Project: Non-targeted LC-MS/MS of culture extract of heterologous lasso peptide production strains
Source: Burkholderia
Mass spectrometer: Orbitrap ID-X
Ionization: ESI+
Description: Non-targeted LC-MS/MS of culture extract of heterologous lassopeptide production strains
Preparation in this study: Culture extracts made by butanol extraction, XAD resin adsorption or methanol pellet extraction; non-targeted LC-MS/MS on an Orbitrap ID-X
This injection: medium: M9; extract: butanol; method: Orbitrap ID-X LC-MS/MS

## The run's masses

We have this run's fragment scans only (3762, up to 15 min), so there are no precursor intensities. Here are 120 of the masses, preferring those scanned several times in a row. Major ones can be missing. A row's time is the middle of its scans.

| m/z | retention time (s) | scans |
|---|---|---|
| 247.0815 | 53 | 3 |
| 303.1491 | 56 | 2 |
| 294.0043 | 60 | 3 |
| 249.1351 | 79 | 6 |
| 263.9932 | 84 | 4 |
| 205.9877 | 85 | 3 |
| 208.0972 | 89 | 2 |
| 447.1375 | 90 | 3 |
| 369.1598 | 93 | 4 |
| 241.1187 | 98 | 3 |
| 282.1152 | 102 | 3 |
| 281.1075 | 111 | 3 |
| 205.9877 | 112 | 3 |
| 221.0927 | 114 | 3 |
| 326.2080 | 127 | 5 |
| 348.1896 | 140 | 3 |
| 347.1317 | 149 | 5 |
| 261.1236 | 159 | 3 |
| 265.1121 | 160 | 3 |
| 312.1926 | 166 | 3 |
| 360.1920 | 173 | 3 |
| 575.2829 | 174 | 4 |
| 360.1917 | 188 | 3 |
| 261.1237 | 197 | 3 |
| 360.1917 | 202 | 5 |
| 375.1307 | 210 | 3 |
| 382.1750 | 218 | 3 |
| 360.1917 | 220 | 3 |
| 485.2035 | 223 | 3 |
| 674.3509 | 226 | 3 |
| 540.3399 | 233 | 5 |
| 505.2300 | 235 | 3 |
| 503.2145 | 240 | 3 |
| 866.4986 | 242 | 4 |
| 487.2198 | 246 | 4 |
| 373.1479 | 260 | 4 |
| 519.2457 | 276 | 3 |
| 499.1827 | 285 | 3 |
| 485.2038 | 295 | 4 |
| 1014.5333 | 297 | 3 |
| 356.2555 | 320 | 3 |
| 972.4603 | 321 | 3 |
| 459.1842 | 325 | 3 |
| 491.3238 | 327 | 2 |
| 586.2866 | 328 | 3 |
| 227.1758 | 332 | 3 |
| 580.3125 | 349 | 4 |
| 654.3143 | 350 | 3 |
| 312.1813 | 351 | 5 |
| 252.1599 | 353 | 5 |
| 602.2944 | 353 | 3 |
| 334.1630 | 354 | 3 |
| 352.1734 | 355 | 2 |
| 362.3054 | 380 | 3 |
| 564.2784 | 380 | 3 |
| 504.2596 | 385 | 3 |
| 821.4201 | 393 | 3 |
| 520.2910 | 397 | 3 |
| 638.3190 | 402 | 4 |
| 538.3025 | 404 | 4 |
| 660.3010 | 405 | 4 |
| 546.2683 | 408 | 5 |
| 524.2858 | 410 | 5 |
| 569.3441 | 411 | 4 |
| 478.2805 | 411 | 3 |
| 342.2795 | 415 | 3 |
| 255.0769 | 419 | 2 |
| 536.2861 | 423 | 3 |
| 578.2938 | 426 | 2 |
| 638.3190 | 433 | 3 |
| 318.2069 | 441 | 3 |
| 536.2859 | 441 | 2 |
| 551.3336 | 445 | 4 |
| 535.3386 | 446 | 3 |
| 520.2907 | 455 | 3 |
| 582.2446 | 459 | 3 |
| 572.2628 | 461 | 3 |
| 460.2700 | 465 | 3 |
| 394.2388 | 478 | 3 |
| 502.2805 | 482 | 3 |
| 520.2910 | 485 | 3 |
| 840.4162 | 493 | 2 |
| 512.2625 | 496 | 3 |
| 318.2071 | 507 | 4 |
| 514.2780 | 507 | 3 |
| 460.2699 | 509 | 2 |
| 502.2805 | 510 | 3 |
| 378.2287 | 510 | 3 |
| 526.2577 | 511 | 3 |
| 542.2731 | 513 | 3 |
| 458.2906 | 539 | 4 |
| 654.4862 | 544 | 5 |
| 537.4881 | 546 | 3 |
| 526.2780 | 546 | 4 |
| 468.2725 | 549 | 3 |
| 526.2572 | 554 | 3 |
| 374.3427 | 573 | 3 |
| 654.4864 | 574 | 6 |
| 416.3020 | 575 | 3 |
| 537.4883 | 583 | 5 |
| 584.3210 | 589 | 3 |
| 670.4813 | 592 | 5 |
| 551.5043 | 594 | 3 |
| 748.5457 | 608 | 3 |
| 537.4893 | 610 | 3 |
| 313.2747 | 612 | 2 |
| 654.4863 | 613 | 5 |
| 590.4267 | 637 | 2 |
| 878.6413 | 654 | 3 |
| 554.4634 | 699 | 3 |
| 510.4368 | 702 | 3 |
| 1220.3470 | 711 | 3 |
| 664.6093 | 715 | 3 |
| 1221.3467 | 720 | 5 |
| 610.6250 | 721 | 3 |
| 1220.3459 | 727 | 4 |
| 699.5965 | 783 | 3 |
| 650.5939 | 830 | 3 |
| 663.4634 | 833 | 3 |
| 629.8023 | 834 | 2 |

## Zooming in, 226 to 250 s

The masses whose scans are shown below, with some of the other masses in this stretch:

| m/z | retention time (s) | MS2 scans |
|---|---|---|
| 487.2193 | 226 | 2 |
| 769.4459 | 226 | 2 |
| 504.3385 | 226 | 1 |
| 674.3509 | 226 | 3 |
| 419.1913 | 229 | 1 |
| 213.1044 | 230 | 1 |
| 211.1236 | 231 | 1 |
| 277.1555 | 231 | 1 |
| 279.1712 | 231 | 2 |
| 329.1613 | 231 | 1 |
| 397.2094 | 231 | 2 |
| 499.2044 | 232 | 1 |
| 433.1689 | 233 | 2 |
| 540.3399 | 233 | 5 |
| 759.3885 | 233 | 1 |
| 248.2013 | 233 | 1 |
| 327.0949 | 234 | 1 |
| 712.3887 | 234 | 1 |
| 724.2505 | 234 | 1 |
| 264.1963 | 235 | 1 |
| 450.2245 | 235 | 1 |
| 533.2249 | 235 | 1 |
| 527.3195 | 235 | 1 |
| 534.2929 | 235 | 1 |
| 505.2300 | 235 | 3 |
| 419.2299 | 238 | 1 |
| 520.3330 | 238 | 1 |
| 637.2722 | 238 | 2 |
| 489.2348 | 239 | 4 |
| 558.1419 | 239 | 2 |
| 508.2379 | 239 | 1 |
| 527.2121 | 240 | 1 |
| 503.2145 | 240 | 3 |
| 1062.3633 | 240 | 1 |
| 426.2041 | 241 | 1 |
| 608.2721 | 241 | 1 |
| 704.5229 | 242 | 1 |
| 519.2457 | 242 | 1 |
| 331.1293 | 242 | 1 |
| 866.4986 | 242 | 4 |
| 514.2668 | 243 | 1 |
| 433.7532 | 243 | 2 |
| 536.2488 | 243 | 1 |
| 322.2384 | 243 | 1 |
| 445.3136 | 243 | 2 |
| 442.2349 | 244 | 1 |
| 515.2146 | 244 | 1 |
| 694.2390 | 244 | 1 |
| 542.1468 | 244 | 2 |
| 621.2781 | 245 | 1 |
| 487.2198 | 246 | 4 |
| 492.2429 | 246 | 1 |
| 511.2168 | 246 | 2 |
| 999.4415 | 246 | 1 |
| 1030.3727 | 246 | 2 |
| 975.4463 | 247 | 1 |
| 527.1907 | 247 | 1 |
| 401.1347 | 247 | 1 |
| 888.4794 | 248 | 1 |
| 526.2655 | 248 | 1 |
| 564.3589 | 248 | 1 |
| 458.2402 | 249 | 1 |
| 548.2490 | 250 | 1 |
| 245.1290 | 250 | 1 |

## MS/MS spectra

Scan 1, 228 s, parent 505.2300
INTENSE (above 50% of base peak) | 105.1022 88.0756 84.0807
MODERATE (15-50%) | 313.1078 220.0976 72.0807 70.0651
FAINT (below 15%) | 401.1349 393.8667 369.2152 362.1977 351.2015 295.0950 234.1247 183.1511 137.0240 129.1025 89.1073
Ion C24H33N4O8+, likely [M+H]+ of C24H32N4O8; structure open. (p = 0.97).
Assigned peaks:
  401.1349 C20H21N2O7+ (loss of C4H12N2O)
  313.1078 C18H17O5+ (loss of C6H16N4O3)
  220.0976 C12H14NO3+
  137.0240 C7H5O3+
  129.1025 C6H13N2O+
  105.1022 C4H13N2O+
  89.1073 C4H13N2+
  88.0756 C4H10NO+
  84.0807 C5H10N+
  72.0807 C4H10N+
  70.0651 C4H8N+

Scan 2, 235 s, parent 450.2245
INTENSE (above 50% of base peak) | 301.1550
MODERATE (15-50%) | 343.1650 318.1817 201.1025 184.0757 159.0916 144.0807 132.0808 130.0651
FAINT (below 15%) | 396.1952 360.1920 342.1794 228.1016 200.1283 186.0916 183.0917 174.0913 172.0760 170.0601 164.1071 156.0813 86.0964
Ion C22H32N3O7+, likely [M+H]+ of C22H31N3O7; structure open. (p = 0.93).
Possible structures for C22H31N3O7 [M+H]+ (probability):
  CC(C)CC(NC(=O)C(N)Cc1cn(C2OC(CO)C(O)C2O)c2ccccc12)C(=O)O (in silico): 8%
  CCC(C)C(NC(=O)C(N)Cc1cn(C2OC(CO)C(O)C2O)c2ccccc12)C(=O)O (in silico): 5%
  other: 87%
Assigned peaks:
  360.1920 C19H26N3O4+ (loss of C3H6O3)
  343.1650 C19H23N2O4+ (loss of C3H9NO3)
  318.1817 C17H24N3O3+ (loss of C5H8O4)
  301.1550 C17H21N2O3+ (loss of C5H11NO4)
  228.1016 C14H14NO2+
  201.1025 C12H13N2O+
  200.1283 C10H18NO3+
  186.0916 C12H12NO+
  184.0757 C12H10NO+
  183.0917 C12H11N2+
  174.0913 C11H12NO+
  172.0760 C11H10NO+
  170.0601 C11H8NO+
  164.1071 C10H14NO+
  159.0916 C10H11N2+
  156.0813 C11H10N+
  144.0807 C10H10N+
  132.0808 C9H10N+
  130.0651 C9H8N+
  86.0964 C5H12N+

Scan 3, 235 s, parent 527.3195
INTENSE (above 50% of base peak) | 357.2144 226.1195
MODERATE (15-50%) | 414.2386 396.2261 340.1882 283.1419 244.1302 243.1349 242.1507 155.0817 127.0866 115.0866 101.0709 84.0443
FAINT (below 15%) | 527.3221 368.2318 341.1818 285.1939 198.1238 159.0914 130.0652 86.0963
Ion C24H43N6O7+, likely [M+H]+ of C24H42N6O7; structure open. (p = 1.00).
Assigned peaks:
  527.3221 C24H43N6O7+ (precursor)
  414.2386 C23H32N3O4+
  368.2318 C22H30N3O2+
  341.1818 C15H25N4O5+ (loss of C9H18N2O2)
  340.1882 C18H28O6+•
  242.1507 C11H20N3O3+
  226.1195 C10H16N3O3+
  198.1238 C9H16N3O2+
  159.0914 C10H11N2+
  155.0817 C7H11N2O2+
  130.0652 C9H8N+
  127.0866 C6H11N2O+
  115.0866 C5H11N2O+
  101.0709 C4H9N2O+
  86.0963 C5H12N+
  84.0443 C4H6NO+

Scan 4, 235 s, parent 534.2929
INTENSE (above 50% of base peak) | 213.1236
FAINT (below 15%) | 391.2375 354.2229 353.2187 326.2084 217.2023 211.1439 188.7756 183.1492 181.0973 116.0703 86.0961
Ion C26H40N5O7+, likely [M+H]+ of C26H39N5O7; structure open. (p = 0.92).
Assigned peaks:
  326.2084 C16H28N3O4+
  213.1236 C10H17N2O3+
  211.1439 C11H19N2O2+
  116.0703 C5H10NO2+
  86.0961 C5H12N+

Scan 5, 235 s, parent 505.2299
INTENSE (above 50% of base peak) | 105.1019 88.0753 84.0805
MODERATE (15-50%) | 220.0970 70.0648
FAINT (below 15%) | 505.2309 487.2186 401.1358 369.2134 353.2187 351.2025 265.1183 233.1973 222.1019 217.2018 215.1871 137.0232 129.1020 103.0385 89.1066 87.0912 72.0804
Ion C24H33N4O8+, likely [M+H]+ of C24H32N4O8; structure open. (p = 0.98).
Assigned peaks:
  505.2309 C24H33N4O8+ (precursor)
  487.2186 C24H31N4O7+ (loss of H2O)
  401.1358 C20H21N2O7+ (loss of C4H12N2O)
  369.2134 C17H29N4O5+ (loss of C7H4O3)
  220.0970 C12H14NO3+
  137.0232 C7H5O3+
  129.1020 C6H13N2O+
  105.1019 C4H13N2O+
  88.0753 C4H10NO+
  84.0805 C5H10N+
  72.0804 C4H10N+
  70.0648 C4H8N+

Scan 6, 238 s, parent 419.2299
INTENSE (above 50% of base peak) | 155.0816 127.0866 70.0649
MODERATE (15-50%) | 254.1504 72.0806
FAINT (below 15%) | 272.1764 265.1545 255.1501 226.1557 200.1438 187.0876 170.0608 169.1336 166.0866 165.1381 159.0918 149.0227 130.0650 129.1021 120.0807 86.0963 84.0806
Ion C21H31N4O5+, likely [M+H]+ of C21H30N4O5; structure open. (p = 0.98).
Possible structures for C21H30N4O5 [M+H]+ (probability):
  CC(C)C(NC(=O)C1CCCN1C(=O)CN)C(=O)NC(Cc1ccccc1)C(=O)O (in silico): 16%
  other: 84%
Assigned peaks:
  272.1764 C16H22N3O+ (loss of C5H9NO4)
  265.1545 C14H21N2O3+ (loss of C7H10N2O2)
  255.1501 C16H19N2O+ (loss of C5H12N2O4)
  254.1504 C12H20N3O3+ (loss of C9H11NO2)
  226.1557 C11H20N3O2+ (loss of C10H11NO3)
  200.1438 C14H18N+
  170.0608 C11H8NO+
  169.1336 C9H17N2O+
  166.0866 C9H12NO2+
  159.0918 C10H11N2+
  155.0816 C7H11N2O2+
  130.0650 C9H8N+
  129.1021 C6H13N2O+
  127.0866 C6H11N2O+
  72.0806 C4H10N+
  70.0649 C4H8N+

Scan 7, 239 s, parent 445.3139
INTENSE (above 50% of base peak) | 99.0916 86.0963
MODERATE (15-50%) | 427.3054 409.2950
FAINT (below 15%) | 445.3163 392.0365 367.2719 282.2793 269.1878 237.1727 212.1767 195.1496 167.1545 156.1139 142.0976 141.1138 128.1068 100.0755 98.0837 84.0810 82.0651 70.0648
Ion C20H41N6O5+, likely [M+H]+ of C20H40N6O5; structure open. (p = 0.98). Class: Carboxylic acids and derivatives.
Assigned peaks:
  445.3163 C20H41N6O5+ (precursor)
  212.1767 C11H22N3O+
  195.1496 C11H19N2O+
  142.0976 C6H12N3O+
  141.1138 C6H13N4+
  128.1068 C7H14NO+
  100.0755 C5H10NO+
  99.0916 C5H11N2+
  86.0963 C5H12N+
  82.0651 C5H8N+

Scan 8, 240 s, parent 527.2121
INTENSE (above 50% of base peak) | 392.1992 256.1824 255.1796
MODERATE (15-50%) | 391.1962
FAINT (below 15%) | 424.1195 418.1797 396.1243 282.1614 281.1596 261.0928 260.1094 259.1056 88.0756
This mass peaks at the same time as that of scan 1, and the two masses fit one molecule, C24H32N4O8, as [M+H]+ there and [M+Na]+ here. So this ion is probably C24H32N4NaO8+.
Assigned peaks:
  256.1824 C18H24O+•
  255.1796 C10H24N4NaO2+

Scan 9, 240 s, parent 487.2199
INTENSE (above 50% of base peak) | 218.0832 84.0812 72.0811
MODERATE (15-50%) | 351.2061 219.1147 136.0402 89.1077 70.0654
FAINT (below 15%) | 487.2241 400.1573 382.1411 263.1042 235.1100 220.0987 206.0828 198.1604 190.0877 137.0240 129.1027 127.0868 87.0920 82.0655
Ion C24H31N4O7+, likely [M+H]+ of C24H30N4O7; structure open. (p = 0.95). Class: Benzene and substituted derivatives.
Assigned peaks:
  487.2241 C24H31N4O7+ (precursor)
  351.2061 C22H27N2O2+ (loss of C2H4N2O5)
  220.0987 C15H12N2+•
  218.0832 C15H10N2+•
  137.0240 C7H5O3+
  136.0402 C7H6NO2+
  129.1027 C6H13N2O+
  127.0868 C6H11N2O+
  89.1077 C4H13N2+
  87.0920 C4H11N2+
  84.0812 C5H10N+
  82.0655 C5H8N+
  72.0811 C4H10N+
  70.0654 C4H8N+

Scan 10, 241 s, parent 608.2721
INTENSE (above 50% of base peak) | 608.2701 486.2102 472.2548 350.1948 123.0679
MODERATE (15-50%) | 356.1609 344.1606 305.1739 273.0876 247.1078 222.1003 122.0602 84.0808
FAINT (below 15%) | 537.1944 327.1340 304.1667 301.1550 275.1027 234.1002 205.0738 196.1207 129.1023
Best ion formula, uncertain: C29H39N5NaO8+. This ion alone may not settle the call. (p = 0.58).
Assigned peaks:
  608.2701 C29H39N5NaO8+ (precursor)
  537.1944 C25H30N4NaO8+ (loss of C4H9N)
  344.1606 C18H22N3O4+
  327.1340 C18H19N2O4+
  301.1550 C17H21N2O3+
  275.1027 C14H15N2O4+
  247.1078 C13H15N2O3+
  234.1002 C13H13N3Na+
  222.1003 C12H13N3Na+
  205.0738 C12H10N2Na+
  196.1207 C10H16N2O2+•
  129.1023 C6H13N2O+
  123.0679 C7H9NO+•
  122.0602 C7H8NO+
  84.0808 C5H10N+

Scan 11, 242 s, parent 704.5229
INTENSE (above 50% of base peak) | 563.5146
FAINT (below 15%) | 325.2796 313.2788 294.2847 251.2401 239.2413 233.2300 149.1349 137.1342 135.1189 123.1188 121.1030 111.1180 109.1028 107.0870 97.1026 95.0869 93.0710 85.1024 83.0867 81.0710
Ion formula C38H75NO8P+; adduct and structure open. (p = 0.91).
Assigned peaks:
  563.5146 C33H72O4P+ (loss of C5H3NO4)

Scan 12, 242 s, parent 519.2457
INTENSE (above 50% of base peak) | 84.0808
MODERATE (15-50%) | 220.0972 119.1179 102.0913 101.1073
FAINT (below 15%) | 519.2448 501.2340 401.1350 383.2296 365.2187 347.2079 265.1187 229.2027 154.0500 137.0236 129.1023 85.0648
Tentative formulas, best first: C25H35N4O8+ 0.53. Top candidate: [M+H]+ of C25H34N4O8. Under C25H35N4O8+: fragment formulas: 501.2340 C25H33N4O7+, 401.1350 C20H21N2O7+, 383.2296 C18H31N4O5+, 365.2187 C18H29N4O4+, 220.0972 C12H14NO3+, 119.1179 C5H15N2O+, 102.0913 C5H12NO+, 101.1073 C5H13N2+, 84.0808 C5H10N+.

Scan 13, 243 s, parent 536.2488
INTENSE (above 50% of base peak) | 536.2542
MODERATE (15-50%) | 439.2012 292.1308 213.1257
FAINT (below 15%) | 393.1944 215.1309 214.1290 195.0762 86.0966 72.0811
By mass alone: 86.0966 C5H12N+, 72.0811 C4H10N+.

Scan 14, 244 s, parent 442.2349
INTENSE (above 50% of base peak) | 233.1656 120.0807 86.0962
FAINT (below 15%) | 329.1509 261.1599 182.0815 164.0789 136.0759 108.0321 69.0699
Ion C24H32N3O5+, likely [M+H]+ of C24H31N3O5; structure open. (p = 0.99).
Possible structures for C24H31N3O5 [M+H]+ (probability):
  Ile-Phe-Tyr, CCC(C)C(N)C(=O)NC(Cc1ccccc1)C(=O)NC(Cc1ccc(O)cc1)C(=O)O: 20%
  other: 80%
Assigned peaks:
  261.1599 C15H21N2O2+ (loss of C9H11NO3)
  233.1656 C14H21N2O+
  182.0815 C9H12NO3+
  136.0759 C8H10NO+
  120.0807 C8H10N+
  86.0962 C5H12N+

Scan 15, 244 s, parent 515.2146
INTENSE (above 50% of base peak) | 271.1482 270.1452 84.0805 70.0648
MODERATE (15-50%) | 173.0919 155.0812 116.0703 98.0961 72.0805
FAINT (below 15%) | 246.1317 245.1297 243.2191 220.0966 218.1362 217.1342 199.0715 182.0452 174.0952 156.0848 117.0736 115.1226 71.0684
Best ion formula, uncertain: C25H31N4O8+. This ion alone may not settle the call. (p = 0.76).
Assigned peaks:
  271.1482 C21H19+
  270.1452 C12H20N3O4+
  220.0966 C12H14NO3+
  217.1342 C13H17N2O+
  199.0715 C8H11N2O4+
  182.0452 C8H8NO4+
  173.0919 C7H13N2O3+
  155.0812 C7H11N2O2+
  116.0703 C5H10NO2+
  115.1226 C6H15N2+
  98.0961 C6H12N+
  84.0805 C5H10N+
  72.0805 C4H10N+
  70.0648 C4H8N+

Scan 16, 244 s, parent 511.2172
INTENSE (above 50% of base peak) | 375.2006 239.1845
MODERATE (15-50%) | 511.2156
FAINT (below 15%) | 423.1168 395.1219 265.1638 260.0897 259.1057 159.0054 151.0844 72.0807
Ion C24H32N4NaO7+, likely [M+Na]+ of C24H32N4O7; structure open. (p = 0.97). Class: Benzene and substituted derivatives.
Possible structures for C24H32N4O7 [M+Na]+ (probability):
  Cepaciachelin, NCCCCNC(=O)C(CCCCNC(=O)c1cccc(O)c1O)NC(=O)c1cccc(O)c1O: 43%
  other: 57%
Assigned peaks:
  511.2156 C24H32N4NaO7+ (precursor)
  375.2006 C17H28N4NaO4+ (loss of C7H4O3)
  259.1057 C12H16N2NaO3+
  239.1845 C10H24N4NaO+

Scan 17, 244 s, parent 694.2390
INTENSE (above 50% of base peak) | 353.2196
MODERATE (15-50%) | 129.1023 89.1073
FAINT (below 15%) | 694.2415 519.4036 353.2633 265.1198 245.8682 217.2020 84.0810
By mass alone: 129.1023 C6H13N2O+, 89.1073 C4H13N2+, 84.0810 C5H10N+.

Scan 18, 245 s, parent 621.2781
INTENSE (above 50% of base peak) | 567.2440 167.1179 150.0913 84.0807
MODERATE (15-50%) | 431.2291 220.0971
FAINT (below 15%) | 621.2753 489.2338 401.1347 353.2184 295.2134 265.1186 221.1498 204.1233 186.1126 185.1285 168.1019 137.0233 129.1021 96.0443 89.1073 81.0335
Mass differences fit 3 H2O to 567.2440. By mass alone: 167.1179 C9H15N2O+, 150.0913 C9H12NO+, 129.1021 C6H13N2O+, 84.0807 C5H10N+. Often a marker: 84.0807 (lysine or pipecolate immonium); isomers are possible. Tentative formulas, best first: C29H41N4O11+ 0.14.

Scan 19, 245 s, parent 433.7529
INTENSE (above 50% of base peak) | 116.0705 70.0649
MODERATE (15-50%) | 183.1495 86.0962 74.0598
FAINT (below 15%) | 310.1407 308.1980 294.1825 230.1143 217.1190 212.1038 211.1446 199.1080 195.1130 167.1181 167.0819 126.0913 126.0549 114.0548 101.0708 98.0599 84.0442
By mass alone: 116.0705 C5H10NO2+, 101.0708 C4H9N2O+, 98.0599 C5H8NO+, 86.0962 C5H12N+, 84.0442 C4H6NO+, 74.0598 C3H8NO+, 70.0649 C4H8N+. Often a marker: 86.0962 (leucine or isoleucine immonium), 70.0649 (proline immonium); isomers are possible.

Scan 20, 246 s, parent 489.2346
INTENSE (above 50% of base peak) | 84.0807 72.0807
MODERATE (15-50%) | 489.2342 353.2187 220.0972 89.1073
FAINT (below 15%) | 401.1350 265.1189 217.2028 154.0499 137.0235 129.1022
Likely Cepaciachelin, NCCCCNC(=O)C(CCCCNC(=O)c1cccc(O)c1O)NC(=O)c1cccc(O)c1O (C24H32N4O7, [M+H]+). (p = 0.73). Class: Benzene and substituted derivatives.
Possible structures for C24H32N4O7 [M+H]+ (probability):
  Cepaciachelin, NCCCCNC(=O)C(CCCCNC(=O)c1cccc(O)c1O)NC(=O)c1cccc(O)c1O: 73%
  other: 27%
Assigned peaks:
  489.2342 C24H33N4O7+ (precursor)
  401.1350 C20H21N2O7+ (*C(=O)C(CCCCNC(=O)c1cccc(O)c1O)NC(=O)c1cccc(O)c1O)
  353.2187 C17H29N4O4+ (loss of C7H4O3)
  220.0972 C12H14NO3+
  217.2028 C10H25N4O+
  137.0235 C7H5O3+ (*C(=O)c1cccc(O)c1O)
  129.1022 C6H13N2O+
  89.1073 C4H13N2+ (*NCCCCN)
  84.0807 C5H10N+
  72.0807 C4H10N+ (*CCCCN)

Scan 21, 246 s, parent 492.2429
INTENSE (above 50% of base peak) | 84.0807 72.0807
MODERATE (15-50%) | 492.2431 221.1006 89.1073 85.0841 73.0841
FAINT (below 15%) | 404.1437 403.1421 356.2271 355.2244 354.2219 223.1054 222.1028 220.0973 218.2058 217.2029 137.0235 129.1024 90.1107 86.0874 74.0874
By mass alone: 89.1073 C4H13N2+, 84.0807 C5H10N+, 72.0807 C4H10N+. Often a marker: 84.0807 (lysine or pipecolate immonium); isomers are possible.

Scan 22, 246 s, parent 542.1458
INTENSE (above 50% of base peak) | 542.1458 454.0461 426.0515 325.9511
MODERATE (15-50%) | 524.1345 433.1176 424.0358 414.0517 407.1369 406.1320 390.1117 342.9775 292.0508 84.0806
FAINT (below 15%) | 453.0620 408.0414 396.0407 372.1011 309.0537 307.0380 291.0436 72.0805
Mass differences fit H2O to 524.1345. By mass alone: 84.0806 C5H10N+, 72.0805 C4H10N+. Often a marker: 84.0806 (lysine or pipecolate immonium); isomers are possible.

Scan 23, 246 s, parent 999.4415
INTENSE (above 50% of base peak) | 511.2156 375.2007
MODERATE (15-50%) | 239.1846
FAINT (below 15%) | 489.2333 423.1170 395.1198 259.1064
Elutes with scan 16, and together they fit one molecule, C24H32N4O7, as [M+Na]+ there and [2M+Na]+ here. [2M+Na]+ of C24H32N4O7; best candidate, uncertain: Cepaciachelin, NCCCCNC(=O)C(CCCCNC(=O)c1cccc(O)c1O)NC(=O)c1cccc(O)c1O. This ion alone may not settle the call. (p = 0.56).
Assigned peaks:
  239.1846 C10H24N4NaO+

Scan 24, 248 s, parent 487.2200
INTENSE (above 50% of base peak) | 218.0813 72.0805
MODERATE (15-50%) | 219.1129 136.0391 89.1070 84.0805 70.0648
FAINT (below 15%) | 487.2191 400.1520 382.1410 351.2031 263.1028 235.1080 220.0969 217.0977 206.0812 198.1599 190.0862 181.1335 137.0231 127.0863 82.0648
Ion C24H31N4O7+, likely [M+H]+ of C24H30N4O7; structure open. (p = 0.95).
Assigned peaks:
  487.2191 C24H31N4O7+ (precursor)
  351.2031 C17H27N4O4+ (loss of C7H4O3)
  263.1028 C13H15N2O4+
  235.1080 C12H15N2O3+
  220.0969 C12H14NO3+
  219.1129 C12H15N2O2+
  218.0813 C12H12NO3+
  206.0812 C11H12NO3+
  190.0862 C11H12NO2+
  181.1335 C10H17N2O+
  137.0231 C7H5O3+
  136.0391 C7H6NO2+
  127.0863 C6H11N2O+
  89.1070 C4H13N2+
  84.0805 C5H10N+
  82.0648 C5H8N+
  72.0805 C4H10N+
  70.0648 C4H8N+

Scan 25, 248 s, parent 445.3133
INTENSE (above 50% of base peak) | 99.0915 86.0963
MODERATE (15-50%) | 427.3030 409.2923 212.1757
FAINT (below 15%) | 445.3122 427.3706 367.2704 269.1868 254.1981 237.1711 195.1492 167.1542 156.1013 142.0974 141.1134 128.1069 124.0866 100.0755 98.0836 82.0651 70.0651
Ion C20H41N6O5+, likely [M+H]+ of C20H40N6O5; structure open. (p = 0.98).
Assigned peaks:
  445.3122 C20H41N6O5+ (precursor)
  427.3030 C20H39N6O4+ (loss of H2O)
  409.2923 C20H37N6O3+ (loss of 2 H2O)
  367.2704 C19H35N4O3+ (loss of CH6N2O2)
  237.1711 C12H21N4O+
  212.1757 C11H22N3O+
  195.1492 C11H19N2O+
  167.1542 C10H19N2+
  142.0974 C6H12N3O+
  141.1134 C6H13N4+
  128.1069 C7H14NO+
  100.0755 C5H10NO+
  99.0915 C5H11N2+
  86.0963 C5H12N+
  82.0651 C5H8N+
  70.0651 C4H8N+

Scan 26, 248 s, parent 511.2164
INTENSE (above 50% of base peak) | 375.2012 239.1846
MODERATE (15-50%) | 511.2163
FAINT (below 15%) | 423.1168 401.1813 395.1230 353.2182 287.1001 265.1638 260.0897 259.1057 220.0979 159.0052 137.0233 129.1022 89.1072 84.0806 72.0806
Appears at about the same time as scan 23, and the two masses fit one molecule, C24H32N4O7, as [2M+Na]+ there and [M+Na]+ here. So this ion is probably C24H32N4NaO7+.
Possible structures for C24H32N4O7 [M+Na]+ (probability):
  Cepaciachelin, NCCCCNC(=O)C(CCCCNC(=O)c1cccc(O)c1O)NC(=O)c1cccc(O)c1O: 43%
  other: 57%
Assigned peaks:
  511.2163 C24H32N4NaO7+ (precursor)
  375.2012 C17H28N4NaO4+ (loss of C7H4O3)
  259.1057 C12H16N2NaO3+
  239.1846 C10H24N4NaO+
  137.0233 C7H5O3+
  84.0806 C5H10N+
  72.0806 C4H10N+

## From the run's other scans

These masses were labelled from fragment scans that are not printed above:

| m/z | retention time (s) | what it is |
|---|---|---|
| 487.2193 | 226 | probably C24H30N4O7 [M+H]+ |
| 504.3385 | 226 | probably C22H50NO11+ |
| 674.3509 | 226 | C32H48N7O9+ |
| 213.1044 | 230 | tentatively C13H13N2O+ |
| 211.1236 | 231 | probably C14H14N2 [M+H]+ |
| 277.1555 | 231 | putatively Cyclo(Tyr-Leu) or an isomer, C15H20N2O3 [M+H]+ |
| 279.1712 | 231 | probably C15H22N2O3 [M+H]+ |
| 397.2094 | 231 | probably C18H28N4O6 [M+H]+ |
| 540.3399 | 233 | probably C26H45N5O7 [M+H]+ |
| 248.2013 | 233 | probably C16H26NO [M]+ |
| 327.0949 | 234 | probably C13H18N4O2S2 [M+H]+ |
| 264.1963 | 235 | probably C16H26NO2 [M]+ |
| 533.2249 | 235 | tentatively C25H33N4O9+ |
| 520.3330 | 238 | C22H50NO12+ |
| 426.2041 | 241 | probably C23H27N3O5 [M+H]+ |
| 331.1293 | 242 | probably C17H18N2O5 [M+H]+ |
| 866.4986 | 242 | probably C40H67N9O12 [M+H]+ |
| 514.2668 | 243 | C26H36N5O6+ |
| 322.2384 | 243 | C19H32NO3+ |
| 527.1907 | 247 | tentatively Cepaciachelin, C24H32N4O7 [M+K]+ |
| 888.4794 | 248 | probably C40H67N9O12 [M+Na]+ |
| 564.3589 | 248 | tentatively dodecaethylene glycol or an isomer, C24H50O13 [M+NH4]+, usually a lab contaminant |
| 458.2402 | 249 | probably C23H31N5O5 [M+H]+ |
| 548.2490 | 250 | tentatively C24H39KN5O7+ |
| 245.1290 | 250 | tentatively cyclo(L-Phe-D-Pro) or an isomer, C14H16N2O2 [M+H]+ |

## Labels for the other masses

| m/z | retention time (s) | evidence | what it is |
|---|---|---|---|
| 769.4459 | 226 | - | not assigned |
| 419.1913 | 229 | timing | probably [M+Na]+ of the molecule that gives 397.2094 (C18H28N4O6) |
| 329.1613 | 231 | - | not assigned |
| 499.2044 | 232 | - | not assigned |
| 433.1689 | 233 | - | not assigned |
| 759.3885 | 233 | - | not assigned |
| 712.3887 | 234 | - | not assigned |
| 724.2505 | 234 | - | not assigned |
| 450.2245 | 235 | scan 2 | probably C22H31N3O7 [M+H]+ |
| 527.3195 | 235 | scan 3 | probably C24H42N6O7 [M+H]+ |
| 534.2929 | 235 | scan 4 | probably C26H39N5O7 [M+H]+ |
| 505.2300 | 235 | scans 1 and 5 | probably C24H32N4O8 [M+H]+ |
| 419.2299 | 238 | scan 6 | probably C21H30N4O5 [M+H]+ |
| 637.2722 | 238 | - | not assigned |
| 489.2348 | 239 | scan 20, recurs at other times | likely Cepaciachelin, C24H32N4O7 [M+H]+ (perhaps background, or a peak's tail) |
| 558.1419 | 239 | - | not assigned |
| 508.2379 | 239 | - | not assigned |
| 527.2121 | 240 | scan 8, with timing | probably [M+Na]+ of the molecule that gives 505.2300 (C24H32N4O8) |
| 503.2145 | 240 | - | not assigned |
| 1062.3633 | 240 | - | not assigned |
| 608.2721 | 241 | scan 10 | tentatively C29H39N5NaO8+ |
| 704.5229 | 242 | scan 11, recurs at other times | C38H75NO8P+ (perhaps background, or a peak's tail) |
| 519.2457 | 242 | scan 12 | not assigned |
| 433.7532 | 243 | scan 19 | not assigned |
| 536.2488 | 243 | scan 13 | not assigned |
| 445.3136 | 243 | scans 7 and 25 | probably C20H40N6O5 [M+H]+ |
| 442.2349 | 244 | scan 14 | probably C24H31N3O5 [M+H]+ |
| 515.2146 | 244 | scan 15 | tentatively C25H31N4O8+ |
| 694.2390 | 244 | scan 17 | not assigned |
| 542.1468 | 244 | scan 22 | not assigned |
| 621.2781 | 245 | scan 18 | not assigned |
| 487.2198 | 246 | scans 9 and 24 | probably C24H30N4O7 [M+H]+ |
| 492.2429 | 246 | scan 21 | not assigned |
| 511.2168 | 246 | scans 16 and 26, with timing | probably [M+Na]+ of the molecule that gives 527.1907 (tentatively Cepaciachelin) |
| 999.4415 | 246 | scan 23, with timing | probably [2M+Na]+ of the molecule that gives 527.1907 (tentatively Cepaciachelin) |
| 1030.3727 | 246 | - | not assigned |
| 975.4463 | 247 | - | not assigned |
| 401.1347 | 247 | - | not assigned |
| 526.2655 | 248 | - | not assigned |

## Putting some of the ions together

- At 231 s, 2 masses probably come from one molecule, C18H28N4O6: 397.2094 [M+H]+ and 419.1913 [M+Na]+.
- At 235 s, 2 masses probably come from one molecule, C24H32N4O8: 505.2300 [M+H]+ and 527.2121 [M+Na]+.
- At 247 s, 3 masses probably come from one molecule, tentatively Cepaciachelin (C24H32N4O7): 527.1907 [M+K]+, 511.2168 [M+Na]+ and 999.4415 [2M+Na]+.